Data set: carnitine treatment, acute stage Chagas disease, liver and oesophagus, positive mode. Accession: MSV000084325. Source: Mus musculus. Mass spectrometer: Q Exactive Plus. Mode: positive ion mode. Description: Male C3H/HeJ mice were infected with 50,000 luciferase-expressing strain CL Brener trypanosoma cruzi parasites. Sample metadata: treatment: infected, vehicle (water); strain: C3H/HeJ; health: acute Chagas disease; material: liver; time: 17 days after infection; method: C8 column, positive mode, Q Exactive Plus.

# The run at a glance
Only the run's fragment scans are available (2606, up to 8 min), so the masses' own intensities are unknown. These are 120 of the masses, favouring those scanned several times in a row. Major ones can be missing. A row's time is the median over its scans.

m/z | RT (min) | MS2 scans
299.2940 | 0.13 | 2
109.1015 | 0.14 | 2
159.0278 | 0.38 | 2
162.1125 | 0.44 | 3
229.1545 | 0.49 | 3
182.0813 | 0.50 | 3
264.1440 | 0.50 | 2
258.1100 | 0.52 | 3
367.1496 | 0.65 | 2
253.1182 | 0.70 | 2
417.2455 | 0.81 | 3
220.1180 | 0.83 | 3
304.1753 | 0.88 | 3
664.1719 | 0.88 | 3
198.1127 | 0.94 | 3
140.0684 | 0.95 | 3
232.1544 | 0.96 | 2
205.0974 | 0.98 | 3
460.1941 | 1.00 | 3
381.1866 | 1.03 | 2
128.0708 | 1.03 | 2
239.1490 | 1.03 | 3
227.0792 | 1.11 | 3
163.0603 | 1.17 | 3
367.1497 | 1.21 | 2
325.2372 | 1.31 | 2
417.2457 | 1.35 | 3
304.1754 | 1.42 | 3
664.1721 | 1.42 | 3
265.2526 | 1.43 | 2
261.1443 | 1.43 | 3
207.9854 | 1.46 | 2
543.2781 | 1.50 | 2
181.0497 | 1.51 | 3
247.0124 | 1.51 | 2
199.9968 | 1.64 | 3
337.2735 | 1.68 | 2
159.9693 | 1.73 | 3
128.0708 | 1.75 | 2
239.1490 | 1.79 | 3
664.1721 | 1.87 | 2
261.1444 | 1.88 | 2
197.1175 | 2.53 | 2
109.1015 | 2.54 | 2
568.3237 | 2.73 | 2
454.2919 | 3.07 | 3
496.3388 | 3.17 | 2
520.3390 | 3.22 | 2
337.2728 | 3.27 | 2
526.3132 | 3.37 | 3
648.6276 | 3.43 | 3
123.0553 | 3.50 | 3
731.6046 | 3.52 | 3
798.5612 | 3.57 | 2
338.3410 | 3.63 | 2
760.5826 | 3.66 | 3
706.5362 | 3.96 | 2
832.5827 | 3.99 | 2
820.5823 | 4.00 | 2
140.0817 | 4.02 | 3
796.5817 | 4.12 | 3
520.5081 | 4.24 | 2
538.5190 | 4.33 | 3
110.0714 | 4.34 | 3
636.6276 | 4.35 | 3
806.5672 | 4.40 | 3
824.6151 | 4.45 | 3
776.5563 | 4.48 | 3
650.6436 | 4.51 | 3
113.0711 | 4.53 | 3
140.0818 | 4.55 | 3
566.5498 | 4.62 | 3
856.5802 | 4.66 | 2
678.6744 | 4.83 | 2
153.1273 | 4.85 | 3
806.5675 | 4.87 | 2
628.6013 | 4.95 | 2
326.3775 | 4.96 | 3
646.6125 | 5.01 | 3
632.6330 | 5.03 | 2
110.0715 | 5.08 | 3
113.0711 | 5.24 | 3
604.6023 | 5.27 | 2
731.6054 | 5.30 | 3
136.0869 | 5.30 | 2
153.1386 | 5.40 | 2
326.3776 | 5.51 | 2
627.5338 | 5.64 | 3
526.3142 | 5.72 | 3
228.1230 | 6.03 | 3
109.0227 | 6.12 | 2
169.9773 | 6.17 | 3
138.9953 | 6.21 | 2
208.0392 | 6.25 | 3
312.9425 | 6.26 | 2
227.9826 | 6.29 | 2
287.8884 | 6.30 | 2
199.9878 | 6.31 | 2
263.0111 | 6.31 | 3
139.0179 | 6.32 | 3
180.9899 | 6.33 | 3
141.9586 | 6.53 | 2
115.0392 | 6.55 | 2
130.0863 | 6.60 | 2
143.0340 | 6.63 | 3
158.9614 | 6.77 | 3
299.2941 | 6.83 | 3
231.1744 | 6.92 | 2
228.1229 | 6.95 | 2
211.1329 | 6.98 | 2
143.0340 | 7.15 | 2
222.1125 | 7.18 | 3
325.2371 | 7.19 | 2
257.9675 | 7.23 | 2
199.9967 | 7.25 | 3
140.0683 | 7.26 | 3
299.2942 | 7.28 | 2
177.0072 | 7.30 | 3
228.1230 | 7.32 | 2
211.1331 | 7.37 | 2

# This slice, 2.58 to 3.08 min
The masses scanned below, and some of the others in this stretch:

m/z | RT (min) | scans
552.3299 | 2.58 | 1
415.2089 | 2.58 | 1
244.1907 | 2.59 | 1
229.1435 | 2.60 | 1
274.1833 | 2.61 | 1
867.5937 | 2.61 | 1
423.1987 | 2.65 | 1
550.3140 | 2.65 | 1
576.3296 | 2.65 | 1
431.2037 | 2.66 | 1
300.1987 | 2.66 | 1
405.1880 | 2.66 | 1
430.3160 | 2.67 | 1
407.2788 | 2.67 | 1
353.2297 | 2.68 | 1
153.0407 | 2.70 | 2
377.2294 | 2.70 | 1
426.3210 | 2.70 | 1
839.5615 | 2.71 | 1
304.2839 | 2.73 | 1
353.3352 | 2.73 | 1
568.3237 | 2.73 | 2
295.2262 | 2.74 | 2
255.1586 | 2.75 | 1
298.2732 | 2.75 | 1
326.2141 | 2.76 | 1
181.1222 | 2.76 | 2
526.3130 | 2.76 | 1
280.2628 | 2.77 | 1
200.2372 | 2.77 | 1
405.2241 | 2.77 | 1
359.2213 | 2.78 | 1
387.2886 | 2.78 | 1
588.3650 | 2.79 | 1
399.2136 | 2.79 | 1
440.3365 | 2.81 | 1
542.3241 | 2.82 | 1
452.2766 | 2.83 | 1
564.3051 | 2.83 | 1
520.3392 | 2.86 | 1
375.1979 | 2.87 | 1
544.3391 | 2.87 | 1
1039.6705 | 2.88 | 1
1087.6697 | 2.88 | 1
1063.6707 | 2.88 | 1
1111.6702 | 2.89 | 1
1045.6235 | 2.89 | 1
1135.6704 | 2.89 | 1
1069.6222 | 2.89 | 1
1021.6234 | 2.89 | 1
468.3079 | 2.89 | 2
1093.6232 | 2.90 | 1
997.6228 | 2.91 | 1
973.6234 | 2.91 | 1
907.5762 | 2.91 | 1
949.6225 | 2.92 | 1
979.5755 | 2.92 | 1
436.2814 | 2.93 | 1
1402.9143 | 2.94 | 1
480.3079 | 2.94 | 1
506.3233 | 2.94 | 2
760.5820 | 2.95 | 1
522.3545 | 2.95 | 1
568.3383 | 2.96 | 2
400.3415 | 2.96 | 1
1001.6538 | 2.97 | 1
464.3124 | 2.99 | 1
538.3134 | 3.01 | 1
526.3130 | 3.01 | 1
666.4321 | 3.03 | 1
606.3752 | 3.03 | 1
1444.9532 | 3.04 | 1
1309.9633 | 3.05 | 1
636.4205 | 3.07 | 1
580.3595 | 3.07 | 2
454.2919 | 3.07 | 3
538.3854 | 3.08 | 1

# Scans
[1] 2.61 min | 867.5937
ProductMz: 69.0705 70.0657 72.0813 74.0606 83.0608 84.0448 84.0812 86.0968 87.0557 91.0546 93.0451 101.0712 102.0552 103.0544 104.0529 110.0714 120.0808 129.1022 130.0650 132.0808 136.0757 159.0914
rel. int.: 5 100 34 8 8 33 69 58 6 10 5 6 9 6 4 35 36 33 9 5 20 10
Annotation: Fragments with one fitting formula: 159.0914 C10H11N2+, 130.0650 C9H8N+, 120.0808 C8H10N+, 103.0544 C8H7+, 102.0552 C4H8NO2+, 101.0712 C4H9N2O+, 91.0546 C7H7+, 87.0557 C3H7N2O+, 86.0968 C5H12N+, 84.0812 C5H10N+, 84.0448 C4H6NO+, 83.0608 C4H7N2+, 74.0606 C3H8NO+, 72.0813 C4H10N+, 70.0657 C4H8N+, 69.0705 C5H9+. Possible markers: 120.0808 (phenylalanine immonium), 86.0968 (leucine or isoleucine immonium), 84.0812 (lysine or pipecolate immonium).

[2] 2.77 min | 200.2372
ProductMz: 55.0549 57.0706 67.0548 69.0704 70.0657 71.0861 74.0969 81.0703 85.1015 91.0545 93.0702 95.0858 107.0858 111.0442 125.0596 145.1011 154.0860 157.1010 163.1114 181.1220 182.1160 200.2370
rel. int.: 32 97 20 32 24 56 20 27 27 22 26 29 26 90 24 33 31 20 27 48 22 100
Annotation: Best ion formula, uncertain: C13H30N+.

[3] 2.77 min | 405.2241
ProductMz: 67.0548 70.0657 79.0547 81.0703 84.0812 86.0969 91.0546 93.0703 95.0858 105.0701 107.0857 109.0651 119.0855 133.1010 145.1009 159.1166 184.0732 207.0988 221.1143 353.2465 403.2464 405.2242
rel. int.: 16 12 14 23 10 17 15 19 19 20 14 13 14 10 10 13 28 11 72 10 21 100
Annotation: Fragments with one fitting formula: 159.1166 C12H15+, 145.1009 C11H13+, 133.1010 C10H13+, 119.0855 C9H11+, 107.0857 C8H11+, 105.0701 C8H9+, 95.0858 C7H11+, 93.0703 C7H9+, 91.0546 C7H7+, 86.0969 C5H12N+, 84.0812 C5H10N+, 81.0703 C6H9+, 79.0547 C6H7+, 70.0657 C4H8N+, 67.0548 C5H7+. Possible markers: 91.0546 (benzyl or tropylium), 70.0657 (proline immonium).

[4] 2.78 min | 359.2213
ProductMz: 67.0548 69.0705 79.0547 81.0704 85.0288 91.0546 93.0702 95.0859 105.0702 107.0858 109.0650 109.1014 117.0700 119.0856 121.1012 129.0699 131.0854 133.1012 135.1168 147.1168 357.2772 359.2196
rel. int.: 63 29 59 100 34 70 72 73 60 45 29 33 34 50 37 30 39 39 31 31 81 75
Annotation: Fragments with one fitting formula: 147.1168 C11H15+, 135.1168 C10H15+, 133.1012 C10H13+, 131.0854 C10H11+, 129.0699 C10H9+, 121.1012 C9H13+, 119.0856 C9H11+, 117.0700 C9H9+, 109.1014 C8H13+, 107.0858 C8H11+, 105.0702 C8H9+, 95.0859 C7H11+, 93.0702 C7H9+, 91.0546 C7H7+, 85.0288 C4H5O2+, 81.0704 C6H9+, 79.0547 C6H7+, 69.0705 C5H9+, 67.0548 C5H7+. Possible markers: 91.0546 (benzyl or tropylium).

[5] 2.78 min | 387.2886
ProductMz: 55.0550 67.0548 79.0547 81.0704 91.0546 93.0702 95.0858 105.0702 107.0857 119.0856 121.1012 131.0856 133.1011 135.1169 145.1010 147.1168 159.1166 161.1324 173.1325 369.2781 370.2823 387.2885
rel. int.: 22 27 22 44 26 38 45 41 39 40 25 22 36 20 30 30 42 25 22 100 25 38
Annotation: [M+H-2H2O]+ of C25H42O5; probably COC(=O)CCC(C)C1CCC2C3C(O)C(O)C4CC(O)CCC4(C)C3CCC12C or a near isomer. (p = 0.80). Likely class: Steroids and steroid derivatives.
Chance of each structure:
- COC(=O)CCC(C)C1CCC2C3C(O)C(O)C4CC(O)CCC4(C)C3CCC12C as [M+H-2H2O]+, p=0.22
- COC(=O)CCC(C)C1CCC2C3C(O)CC4(O)CC(O)CCC4(C)C3CCC12C as [M+H-2H2O]+, p=0.08
- COC(=O)CCC(C)C1CCC2C3CC(=O)C4CC(O)CCC4(C)C3CCC12C as [M+H-H2O]+, p=0.04
- other, p=0.66
Peak formulas, by exact mass:
- m/z 387.2885 C25H39O3+ (precursor)
- m/z 369.2781 C25H37O2+
- m/z 173.1325 C13H17+
- m/z 161.1324 C12H17+
- m/z 159.1166 C12H15+
- m/z 147.1168 C11H15+
- m/z 145.1010 C11H13+
- m/z 135.1169 C10H15+
- m/z 133.1011 C10H13+
- m/z 131.0856 C10H11+
- m/z 121.1012 C9H13+
- m/z 119.0856 C9H11+
- m/z 107.0857 C8H11+
- m/z 105.0702 C8H9+
- m/z 95.0858 C7H11+
- m/z 93.0702 C7H9+
- m/z 91.0546 C7H7+
- m/z 81.0704 C6H9+
- m/z 79.0547 C6H7+
- m/z 67.0548 C5H7+
- m/z 55.0550 C4H7+

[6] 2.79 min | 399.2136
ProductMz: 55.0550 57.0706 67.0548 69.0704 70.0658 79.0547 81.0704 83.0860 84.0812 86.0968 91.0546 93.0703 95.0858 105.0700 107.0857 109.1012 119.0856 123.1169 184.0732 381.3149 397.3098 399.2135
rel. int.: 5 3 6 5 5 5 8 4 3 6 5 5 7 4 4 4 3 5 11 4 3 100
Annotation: Ranked ion formulas (unconfirmed): C19H31N2O7+, score 0.21. Fragments with one fitting formula: 123.1169 C9H15+, 119.0856 C9H11+, 109.1012 C8H13+, 107.0857 C8H11+, 105.0700 C8H9+, 95.0858 C7H11+, 93.0703 C7H9+, 91.0546 C7H7+, 86.0968 C5H12N+, 84.0812 C5H10N+, 83.0860 C6H11+, 81.0704 C6H9+, 79.0547 C6H7+, 70.0658 C4H8N+, 69.0704 C5H9+, 67.0548 C5H7+, 57.0706 C4H9+, 55.0550 C4H7+. Possible markers: 91.0546 (benzyl or tropylium), 84.0812 (lysine or pipecolate immonium), 70.0658 (proline immonium).

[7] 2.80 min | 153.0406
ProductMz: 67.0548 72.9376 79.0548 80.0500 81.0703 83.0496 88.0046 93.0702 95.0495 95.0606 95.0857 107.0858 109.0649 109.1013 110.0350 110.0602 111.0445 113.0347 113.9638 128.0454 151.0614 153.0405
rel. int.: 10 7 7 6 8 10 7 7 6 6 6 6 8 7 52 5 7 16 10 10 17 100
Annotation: Best ion formula, uncertain: C5H5N4O2+.

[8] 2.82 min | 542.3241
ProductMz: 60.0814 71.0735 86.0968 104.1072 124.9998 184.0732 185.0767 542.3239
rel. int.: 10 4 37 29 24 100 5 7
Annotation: Best ion formula, uncertain: C26H50NNaO7P+. This ion alone may not settle the call. (p = 0.89).
Peak formulas, by exact mass:
- m/z 542.3239 C26H50NNaO7P+ (precursor)
- m/z 104.1072 C5H14NO+
- m/z 86.0968 C5H12N+
- m/z 60.0814 C3H10N+

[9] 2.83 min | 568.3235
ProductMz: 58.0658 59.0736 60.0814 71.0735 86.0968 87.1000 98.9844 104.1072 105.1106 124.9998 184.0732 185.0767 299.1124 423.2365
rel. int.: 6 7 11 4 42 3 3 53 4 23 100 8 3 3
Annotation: A weak lead: PC 18:1;O2, C26H50NO10P, [M+H]+. (p = 0.66).
Peak formulas, by exact mass:
- m/z 184.0732 C5H15NO4P+
- m/z 124.9998 C2H6O4P+
- m/z 104.1072 C5H14NO+
- m/z 86.0968 C5H12N+
- m/z 60.0814 C3H10N+
- m/z 58.0658 C3H8N+

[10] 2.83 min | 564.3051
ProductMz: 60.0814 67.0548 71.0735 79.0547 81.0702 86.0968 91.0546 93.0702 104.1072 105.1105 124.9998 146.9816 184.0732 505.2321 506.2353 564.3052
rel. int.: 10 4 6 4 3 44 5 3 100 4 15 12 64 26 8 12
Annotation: A weak lead: LPC 20:5, C28H48NO7P, [M+Na]+. (p = 0.64).
Peak formulas, by exact mass:
- m/z 564.3052 C28H48NNaO7P+ (precursor)
- m/z 505.2321 C25H39NaO7P+
- m/z 146.9816 C2H5NaO4P+
- m/z 104.1072 C5H14NO+
- m/z 91.0546 C7H7+
- m/z 86.0968 C5H12N+
- m/z 79.0547 C6H7+
- m/z 67.0548 C5H7+
- m/z 60.0814 C3H10N+

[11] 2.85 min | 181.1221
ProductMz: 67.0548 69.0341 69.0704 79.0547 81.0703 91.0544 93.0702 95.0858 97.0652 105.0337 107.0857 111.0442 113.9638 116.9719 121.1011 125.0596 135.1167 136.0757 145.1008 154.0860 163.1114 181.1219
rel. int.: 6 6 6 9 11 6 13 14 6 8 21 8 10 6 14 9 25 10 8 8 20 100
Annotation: Ion C11H17O2+, likely [M+H]+ of C11H16O2; structure open. (p = 0.84).
Chance of each structure for C11H16O2 [M+H]+:
- Dihydroactinidiolide, CC1(C)CCCC2(C)OC(=O)C=C12, p=0.30
- 3,7-dimethylnona-2,4,6-trienoic acid, CCC(C)=CC=CC(C)=CC(=O)O, p=0.04
- other, p=0.66
Peak formulas, by exact mass:
- m/z 181.1219 C11H17O2+ (precursor)
- m/z 163.1114 C11H15O+
- m/z 145.1008 C11H13+
- m/z 135.1167 C10H15+
- m/z 125.0596 C7H9O2+
- m/z 121.1011 C9H13+
- m/z 111.0442 C6H7O2+
- m/z 107.0857 C8H11+
- m/z 97.0652 C6H9O+
- m/z 95.0858 C7H11+
- m/z 93.0702 C7H9+
- m/z 91.0544 C7H7+
- m/z 81.0703 C6H9+
- m/z 79.0547 C6H7+
- m/z 69.0704 C5H9+
- m/z 69.0341 C4H5O+
- m/z 67.0548 C5H7+

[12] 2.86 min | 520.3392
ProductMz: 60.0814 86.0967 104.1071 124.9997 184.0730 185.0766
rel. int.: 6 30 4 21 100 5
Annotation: Fragments are those of a lysophosphatidylcholine. Mass fits LPC 18:2, C26H50NO7P, as [M+H]+. Double-bond position and branching are not determined.
Peak formulas, by exact mass:
- m/z 184.0730 C5H15NO4P+
- m/z 124.9997 C2H6O4P+
- m/z 104.1071 C5H14NO+
- m/z 86.0967 C5H12N+
- m/z 60.0814 C3H10N+

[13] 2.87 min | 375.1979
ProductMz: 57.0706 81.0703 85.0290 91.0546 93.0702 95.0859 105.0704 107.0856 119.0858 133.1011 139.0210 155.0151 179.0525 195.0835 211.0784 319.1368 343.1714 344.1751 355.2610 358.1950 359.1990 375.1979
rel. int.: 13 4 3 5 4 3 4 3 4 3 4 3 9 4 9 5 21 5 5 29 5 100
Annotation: Probably not a sample metabolite as such: iron adduct ion, FeC18H38NOCl+. (p = 0.62)

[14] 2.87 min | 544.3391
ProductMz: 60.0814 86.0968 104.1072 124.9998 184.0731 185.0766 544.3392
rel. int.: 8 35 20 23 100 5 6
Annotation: Best ion formula, uncertain: C26H52NNaO7P+. (p = 0.86). Likely class: Glycerophospholipids. This ion alone may not settle the call.
Peak formulas, by exact mass:
- m/z 544.3392 C26H52NNaO7P+ (precursor)
- m/z 104.1072 C5H14NO+
- m/z 86.0968 C5H12N+
- m/z 60.0814 C3H10N+

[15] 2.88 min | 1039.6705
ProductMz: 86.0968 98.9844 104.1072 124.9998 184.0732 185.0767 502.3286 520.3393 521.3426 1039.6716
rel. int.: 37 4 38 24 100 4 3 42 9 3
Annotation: Elutes with scan 12, and the two masses fit one molecule, C26H50NO7P, as [M+H]+ there and [2M+H]+ here. The ion is then C52H101N2O14P2+.
Peak formulas, by exact mass:
- m/z 1039.6716 C52H101N2O14P2+ (precursor)
- m/z 184.0732 C5H15NO4P+
- m/z 124.9998 C2H6O4P+
- m/z 104.1072 C5H14NO+
- m/z 86.0968 C5H12N+

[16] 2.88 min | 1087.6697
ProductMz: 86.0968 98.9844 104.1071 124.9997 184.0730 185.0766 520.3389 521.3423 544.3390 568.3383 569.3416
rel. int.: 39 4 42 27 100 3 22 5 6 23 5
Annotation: Best ion formula, uncertain: C56H101N2O14P2+. (p = 0.59).
Peak formulas, by exact mass:
- m/z 184.0730 C5H15NO4P+
- m/z 124.9997 C2H6O4P+
- m/z 104.1071 C5H14NO+
- m/z 86.0968 C5H12N+

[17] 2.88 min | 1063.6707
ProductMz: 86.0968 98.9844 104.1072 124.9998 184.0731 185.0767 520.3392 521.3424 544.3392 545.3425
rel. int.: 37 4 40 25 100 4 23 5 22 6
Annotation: Fragments with one fitting formula: 104.1072 C5H14NO+, 86.0968 C5H12N+. Possible markers: 104.1072 (choline).

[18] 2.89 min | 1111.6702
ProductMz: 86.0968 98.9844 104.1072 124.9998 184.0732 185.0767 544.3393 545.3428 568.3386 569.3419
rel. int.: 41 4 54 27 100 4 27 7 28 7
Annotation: Fragments with one fitting formula: 104.1072 C5H14NO+, 86.0968 C5H12N+. Possible markers: 104.1072 (choline).

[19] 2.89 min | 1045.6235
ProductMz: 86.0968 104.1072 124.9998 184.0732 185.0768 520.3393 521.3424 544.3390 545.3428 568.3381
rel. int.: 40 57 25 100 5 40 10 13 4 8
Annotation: Fragments with one fitting formula: 104.1072 C5H14NO+, 86.0968 C5H12N+. Possible markers: 104.1072 (choline).

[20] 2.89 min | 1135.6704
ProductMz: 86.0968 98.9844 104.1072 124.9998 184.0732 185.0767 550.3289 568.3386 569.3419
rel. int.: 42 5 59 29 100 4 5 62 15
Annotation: Best ion formula, uncertain: C60H101N2O14P2+. (p = 0.81). Likely class: Glycerophospholipids.
Peak formulas, by exact mass:
- m/z 184.0732 C5H15NO4P+
- m/z 124.9998 C2H6O4P+
- m/z 104.1072 C5H14NO+
- m/z 98.9844 H4O4P+
- m/z 86.0968 C5H12N+

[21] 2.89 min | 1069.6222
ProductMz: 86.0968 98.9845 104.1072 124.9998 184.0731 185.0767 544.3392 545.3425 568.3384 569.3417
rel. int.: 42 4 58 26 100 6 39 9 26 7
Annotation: Fragments with one fitting formula: 104.1072 C5H14NO+, 86.0968 C5H12N+. Possible markers: 104.1072 (choline).

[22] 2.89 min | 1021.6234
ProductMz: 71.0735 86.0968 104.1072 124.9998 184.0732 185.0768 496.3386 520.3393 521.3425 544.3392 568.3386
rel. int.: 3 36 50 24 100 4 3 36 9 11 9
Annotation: Fragments with one fitting formula: 104.1072 C5H14NO+, 86.0968 C5H12N+. Possible markers: 104.1072 (choline).

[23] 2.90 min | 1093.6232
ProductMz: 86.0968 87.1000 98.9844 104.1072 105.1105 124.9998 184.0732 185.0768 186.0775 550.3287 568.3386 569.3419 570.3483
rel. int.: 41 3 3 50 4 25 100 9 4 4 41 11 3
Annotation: Fragments with one fitting formula: 104.1072 C5H14NO+, 86.0968 C5H12N+. Possible markers: 104.1072 (choline).

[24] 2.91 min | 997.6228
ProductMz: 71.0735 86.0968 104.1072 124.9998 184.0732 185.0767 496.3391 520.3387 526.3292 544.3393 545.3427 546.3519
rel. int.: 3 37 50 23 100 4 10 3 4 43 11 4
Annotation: Fragments with one fitting formula: 104.1072 C5H14NO+, 86.0968 C5H12N+. Possible markers: 104.1072 (choline).

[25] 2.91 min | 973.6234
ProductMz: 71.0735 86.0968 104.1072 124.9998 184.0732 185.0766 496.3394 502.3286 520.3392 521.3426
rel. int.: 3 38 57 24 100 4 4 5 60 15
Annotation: Fragments with one fitting formula: 104.1072 C5H14NO+, 86.0968 C5H12N+. Possible markers: 104.1072 (choline).

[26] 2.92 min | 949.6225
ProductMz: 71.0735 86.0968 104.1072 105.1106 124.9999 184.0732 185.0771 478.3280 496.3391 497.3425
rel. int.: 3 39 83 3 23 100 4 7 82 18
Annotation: Fragments with one fitting formula: 104.1072 C5H14NO+, 86.0968 C5H12N+. Possible markers: 104.1072 (choline).

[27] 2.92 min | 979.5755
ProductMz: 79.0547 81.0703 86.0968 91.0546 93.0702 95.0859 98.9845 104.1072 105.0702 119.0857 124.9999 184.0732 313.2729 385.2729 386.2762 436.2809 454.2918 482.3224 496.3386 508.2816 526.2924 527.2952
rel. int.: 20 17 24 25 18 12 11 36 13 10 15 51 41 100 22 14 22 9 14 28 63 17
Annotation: Likely the lipid LPC 16:3 (C24H44NO7P, [2M+H]+). This ion alone may not settle the call. (p = 0.74).
Peak formulas, by exact mass:
- m/z 496.3386 C24H51NO7P+
- m/z 436.2809 C21H43NO6P+
- m/z 313.2729 C19H37O3+
- m/z 184.0732 C5H15NO4P+
- m/z 124.9999 C2H6O4P+
- m/z 119.0857 C9H11+
- m/z 105.0702 C8H9+
- m/z 104.1072 C5H14NO+
- m/z 98.9845 H4O4P+
- m/z 95.0859 C7H11+
- m/z 93.0702 C7H9+
- m/z 91.0546 C7H7+
- m/z 86.0968 C5H12N+
- m/z 81.0703 C6H9+
- m/z 79.0547 C6H7+

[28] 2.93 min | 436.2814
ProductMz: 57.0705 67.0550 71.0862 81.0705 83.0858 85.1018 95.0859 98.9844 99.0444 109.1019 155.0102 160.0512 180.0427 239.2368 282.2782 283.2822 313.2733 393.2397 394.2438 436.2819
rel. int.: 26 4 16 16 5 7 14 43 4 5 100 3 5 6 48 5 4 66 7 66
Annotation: Likely the lipid LPE 16:0 (C21H44NO7P, [M+H-H2O]+). (p = 0.73).
Peak formulas, by exact mass:
- m/z 436.2819 C21H43NO6P+ (precursor)
- m/z 393.2397 C19H38O6P+
- m/z 313.2733 C19H37O3+
- m/z 282.2782 C18H36NO+
- m/z 239.2368 C16H31O+
- m/z 180.0427 C5H11NO4P+
- m/z 155.0102 C3H8O5P+
- m/z 109.1019 C8H13+
- m/z 99.0444 C5H7O2+
- m/z 98.9844 H4O4P+
- m/z 95.0859 C7H11+
- m/z 85.1018 C6H13+
- m/z 83.0858 C6H11+
- m/z 81.0705 C6H9+
- m/z 71.0862 C5H11+
- m/z 57.0705 C4H9+

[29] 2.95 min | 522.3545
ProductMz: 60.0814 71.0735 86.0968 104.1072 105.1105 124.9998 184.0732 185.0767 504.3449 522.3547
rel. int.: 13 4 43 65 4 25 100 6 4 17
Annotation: Level 3: LPC 18:1 | C26H52NO7P | [M+H]+.
Peak formulas, by exact mass:
- m/z 522.3547 C26H53NO7P+ (precursor)
- m/z 184.0732 C5H15NO4P+
- m/z 124.9998 C2H6O4P+
- m/z 104.1072 C5H14NO+
- m/z 86.0968 C5H12N+
- m/z 60.0814 C3H10N+

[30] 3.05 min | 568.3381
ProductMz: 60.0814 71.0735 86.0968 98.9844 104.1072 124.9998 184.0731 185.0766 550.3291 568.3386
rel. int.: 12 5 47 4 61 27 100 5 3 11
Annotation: [M+H]+ of LPC 22:6, C30H50NO7P (rule-based lipid annotation).
Peak formulas, by exact mass:
- m/z 568.3386 C30H51NO7P+ (precursor)
- m/z 184.0731 C5H15NO4P+
- m/z 124.9998 C2H6O4P+
- m/z 104.1072 C5H14NO+
- m/z 98.9844 H4O4P+
- m/z 86.0968 C5H12N+
- m/z 60.0814 C3H10N+

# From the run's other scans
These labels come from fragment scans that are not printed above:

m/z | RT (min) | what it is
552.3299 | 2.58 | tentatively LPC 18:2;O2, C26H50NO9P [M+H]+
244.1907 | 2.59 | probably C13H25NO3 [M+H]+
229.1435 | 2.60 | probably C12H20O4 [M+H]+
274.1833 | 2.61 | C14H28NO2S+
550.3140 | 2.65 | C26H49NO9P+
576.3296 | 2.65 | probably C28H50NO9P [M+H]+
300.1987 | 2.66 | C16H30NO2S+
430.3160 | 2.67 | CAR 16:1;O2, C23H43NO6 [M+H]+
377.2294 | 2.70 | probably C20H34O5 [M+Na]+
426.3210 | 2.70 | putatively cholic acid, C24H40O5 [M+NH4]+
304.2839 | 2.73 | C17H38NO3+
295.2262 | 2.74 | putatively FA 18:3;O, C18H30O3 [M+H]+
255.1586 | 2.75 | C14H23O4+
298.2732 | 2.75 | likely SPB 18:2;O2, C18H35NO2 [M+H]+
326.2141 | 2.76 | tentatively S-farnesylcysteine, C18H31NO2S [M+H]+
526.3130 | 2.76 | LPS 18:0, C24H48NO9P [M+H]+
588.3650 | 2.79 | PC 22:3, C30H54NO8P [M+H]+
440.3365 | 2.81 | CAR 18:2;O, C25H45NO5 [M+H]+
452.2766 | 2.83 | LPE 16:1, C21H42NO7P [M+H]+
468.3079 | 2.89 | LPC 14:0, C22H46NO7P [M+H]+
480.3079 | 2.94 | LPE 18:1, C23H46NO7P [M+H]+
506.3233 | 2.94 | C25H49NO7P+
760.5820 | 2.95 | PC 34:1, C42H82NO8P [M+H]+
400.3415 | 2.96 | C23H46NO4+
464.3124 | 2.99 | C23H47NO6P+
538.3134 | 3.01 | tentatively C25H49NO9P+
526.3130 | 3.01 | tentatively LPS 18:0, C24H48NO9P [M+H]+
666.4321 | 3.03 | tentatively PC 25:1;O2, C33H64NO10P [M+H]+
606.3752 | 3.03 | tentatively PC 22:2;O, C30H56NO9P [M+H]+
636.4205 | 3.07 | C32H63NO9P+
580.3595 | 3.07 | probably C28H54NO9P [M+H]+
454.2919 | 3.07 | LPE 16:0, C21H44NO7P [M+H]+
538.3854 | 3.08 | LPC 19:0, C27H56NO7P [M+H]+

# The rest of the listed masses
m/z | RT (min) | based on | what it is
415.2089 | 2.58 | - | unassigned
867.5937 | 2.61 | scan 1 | unassigned
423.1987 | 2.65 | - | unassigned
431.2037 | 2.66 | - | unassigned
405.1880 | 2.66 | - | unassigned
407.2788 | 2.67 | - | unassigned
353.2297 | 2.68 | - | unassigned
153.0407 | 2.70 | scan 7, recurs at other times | tentatively C5H5N4O2+ (perhaps background, or a peak's tail)
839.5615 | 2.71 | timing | probably [2M+Na]+ of the molecule that gives 426.3210 (putatively cholic acid)
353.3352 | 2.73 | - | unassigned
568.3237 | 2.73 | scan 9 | tentatively PC 18:1;O2, C26H50NO10P [M+H]+
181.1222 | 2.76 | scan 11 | probably C11H16O2 [M+H]+
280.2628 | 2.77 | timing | probably [M+H-H2O]+ of the molecule that gives 298.2732 (likely SPB 18:2;O2)
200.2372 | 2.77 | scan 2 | tentatively C13H30N+
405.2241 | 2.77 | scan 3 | unassigned
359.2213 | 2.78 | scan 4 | unassigned
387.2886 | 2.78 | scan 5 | likely COC(=O)CCC(C)C1CCC2C3C(O)C(O)C4CC(O)CCC4(C)C3CCC12C or an isomer, C25H42O5 [M+H-2H2O]+
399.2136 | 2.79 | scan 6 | unassigned
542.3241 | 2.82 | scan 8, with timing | probably [M+Na]+ of the molecule that gives 520.3392 (LPC 18:2)
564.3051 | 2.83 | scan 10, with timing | tentatively LPC 20:5, C28H48NO7P [M+Na]+, though it may just be [M+2Na-H]+ of the molecule that gives 520.3392 (LPC 18:2)
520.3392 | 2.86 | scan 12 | LPC 18:2, C26H50NO7P [M+H]+
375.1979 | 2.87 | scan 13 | probably an iron adduct ion
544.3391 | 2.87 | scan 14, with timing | probably [M+Na]+ of the molecule that gives 522.3545 (LPC 18:1)
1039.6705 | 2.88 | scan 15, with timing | probably [2M+H]+ of the molecule that gives 520.3392 (LPC 18:2)
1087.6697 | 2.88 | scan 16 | tentatively C56H101N2O14P2+
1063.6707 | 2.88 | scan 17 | unassigned
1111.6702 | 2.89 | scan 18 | unassigned
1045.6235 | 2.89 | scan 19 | unassigned
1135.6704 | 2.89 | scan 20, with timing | probably [2M+H]+ of the molecule that gives 568.3383 (LPC 22:6)
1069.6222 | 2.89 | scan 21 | unassigned
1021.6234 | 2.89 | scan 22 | unassigned
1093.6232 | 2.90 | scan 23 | unassigned
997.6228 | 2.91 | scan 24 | unassigned
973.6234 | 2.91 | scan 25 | unassigned
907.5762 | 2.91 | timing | probably [2M+H]+ of the molecule that gives 436.2814 (likely LPE 16:0)
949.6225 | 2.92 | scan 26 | unassigned
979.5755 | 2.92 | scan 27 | likely LPC 16:3, C24H44NO7P [2M+H]+
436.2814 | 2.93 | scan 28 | likely LPE 16:0, C21H44NO7P [M+H-H2O]+
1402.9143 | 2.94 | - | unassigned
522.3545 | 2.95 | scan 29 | LPC 18:1, C26H52NO7P [M+H]+
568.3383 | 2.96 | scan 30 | LPC 22:6, C30H50NO7P [M+H]+
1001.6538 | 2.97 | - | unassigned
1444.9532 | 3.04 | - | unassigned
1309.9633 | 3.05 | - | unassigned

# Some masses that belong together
- At 2.70 min, 2 masses probably come from one molecule, putatively cholic acid (C24H40O5): 426.3210 [M+NH4]+ and 839.5615 [2M+Na]+.
- At 2.75 min, 2 masses probably come from one molecule, likely SPB 18:2;O2 (C18H35NO2): 298.2732 [M+H]+ and 280.2628 [M+H-H2O]+.
- At 2.86 min, 3 masses probably come from one molecule, LPC 18:2 (C26H50NO7P): 520.3392 [M+H]+, 542.3241 [M+Na]+ and 1039.6705 [2M+H]+.
- At 2.93 min, 2 masses probably come from one molecule, likely LPE 16:0 (C21H44NO7P): 436.2814 [M+H-H2O]+ and 907.5762 [2M+H]+.
- At 2.95 min, 2 masses probably come from one molecule, LPC 18:1 (C26H52NO7P): 522.3545 [M+H]+ and 544.3391 [M+Na]+.
- At 2.96 min, 2 masses probably come from one molecule, LPC 22:6 (C30H50NO7P): 568.3383 [M+H]+ and 1135.6704 [2M+H]+.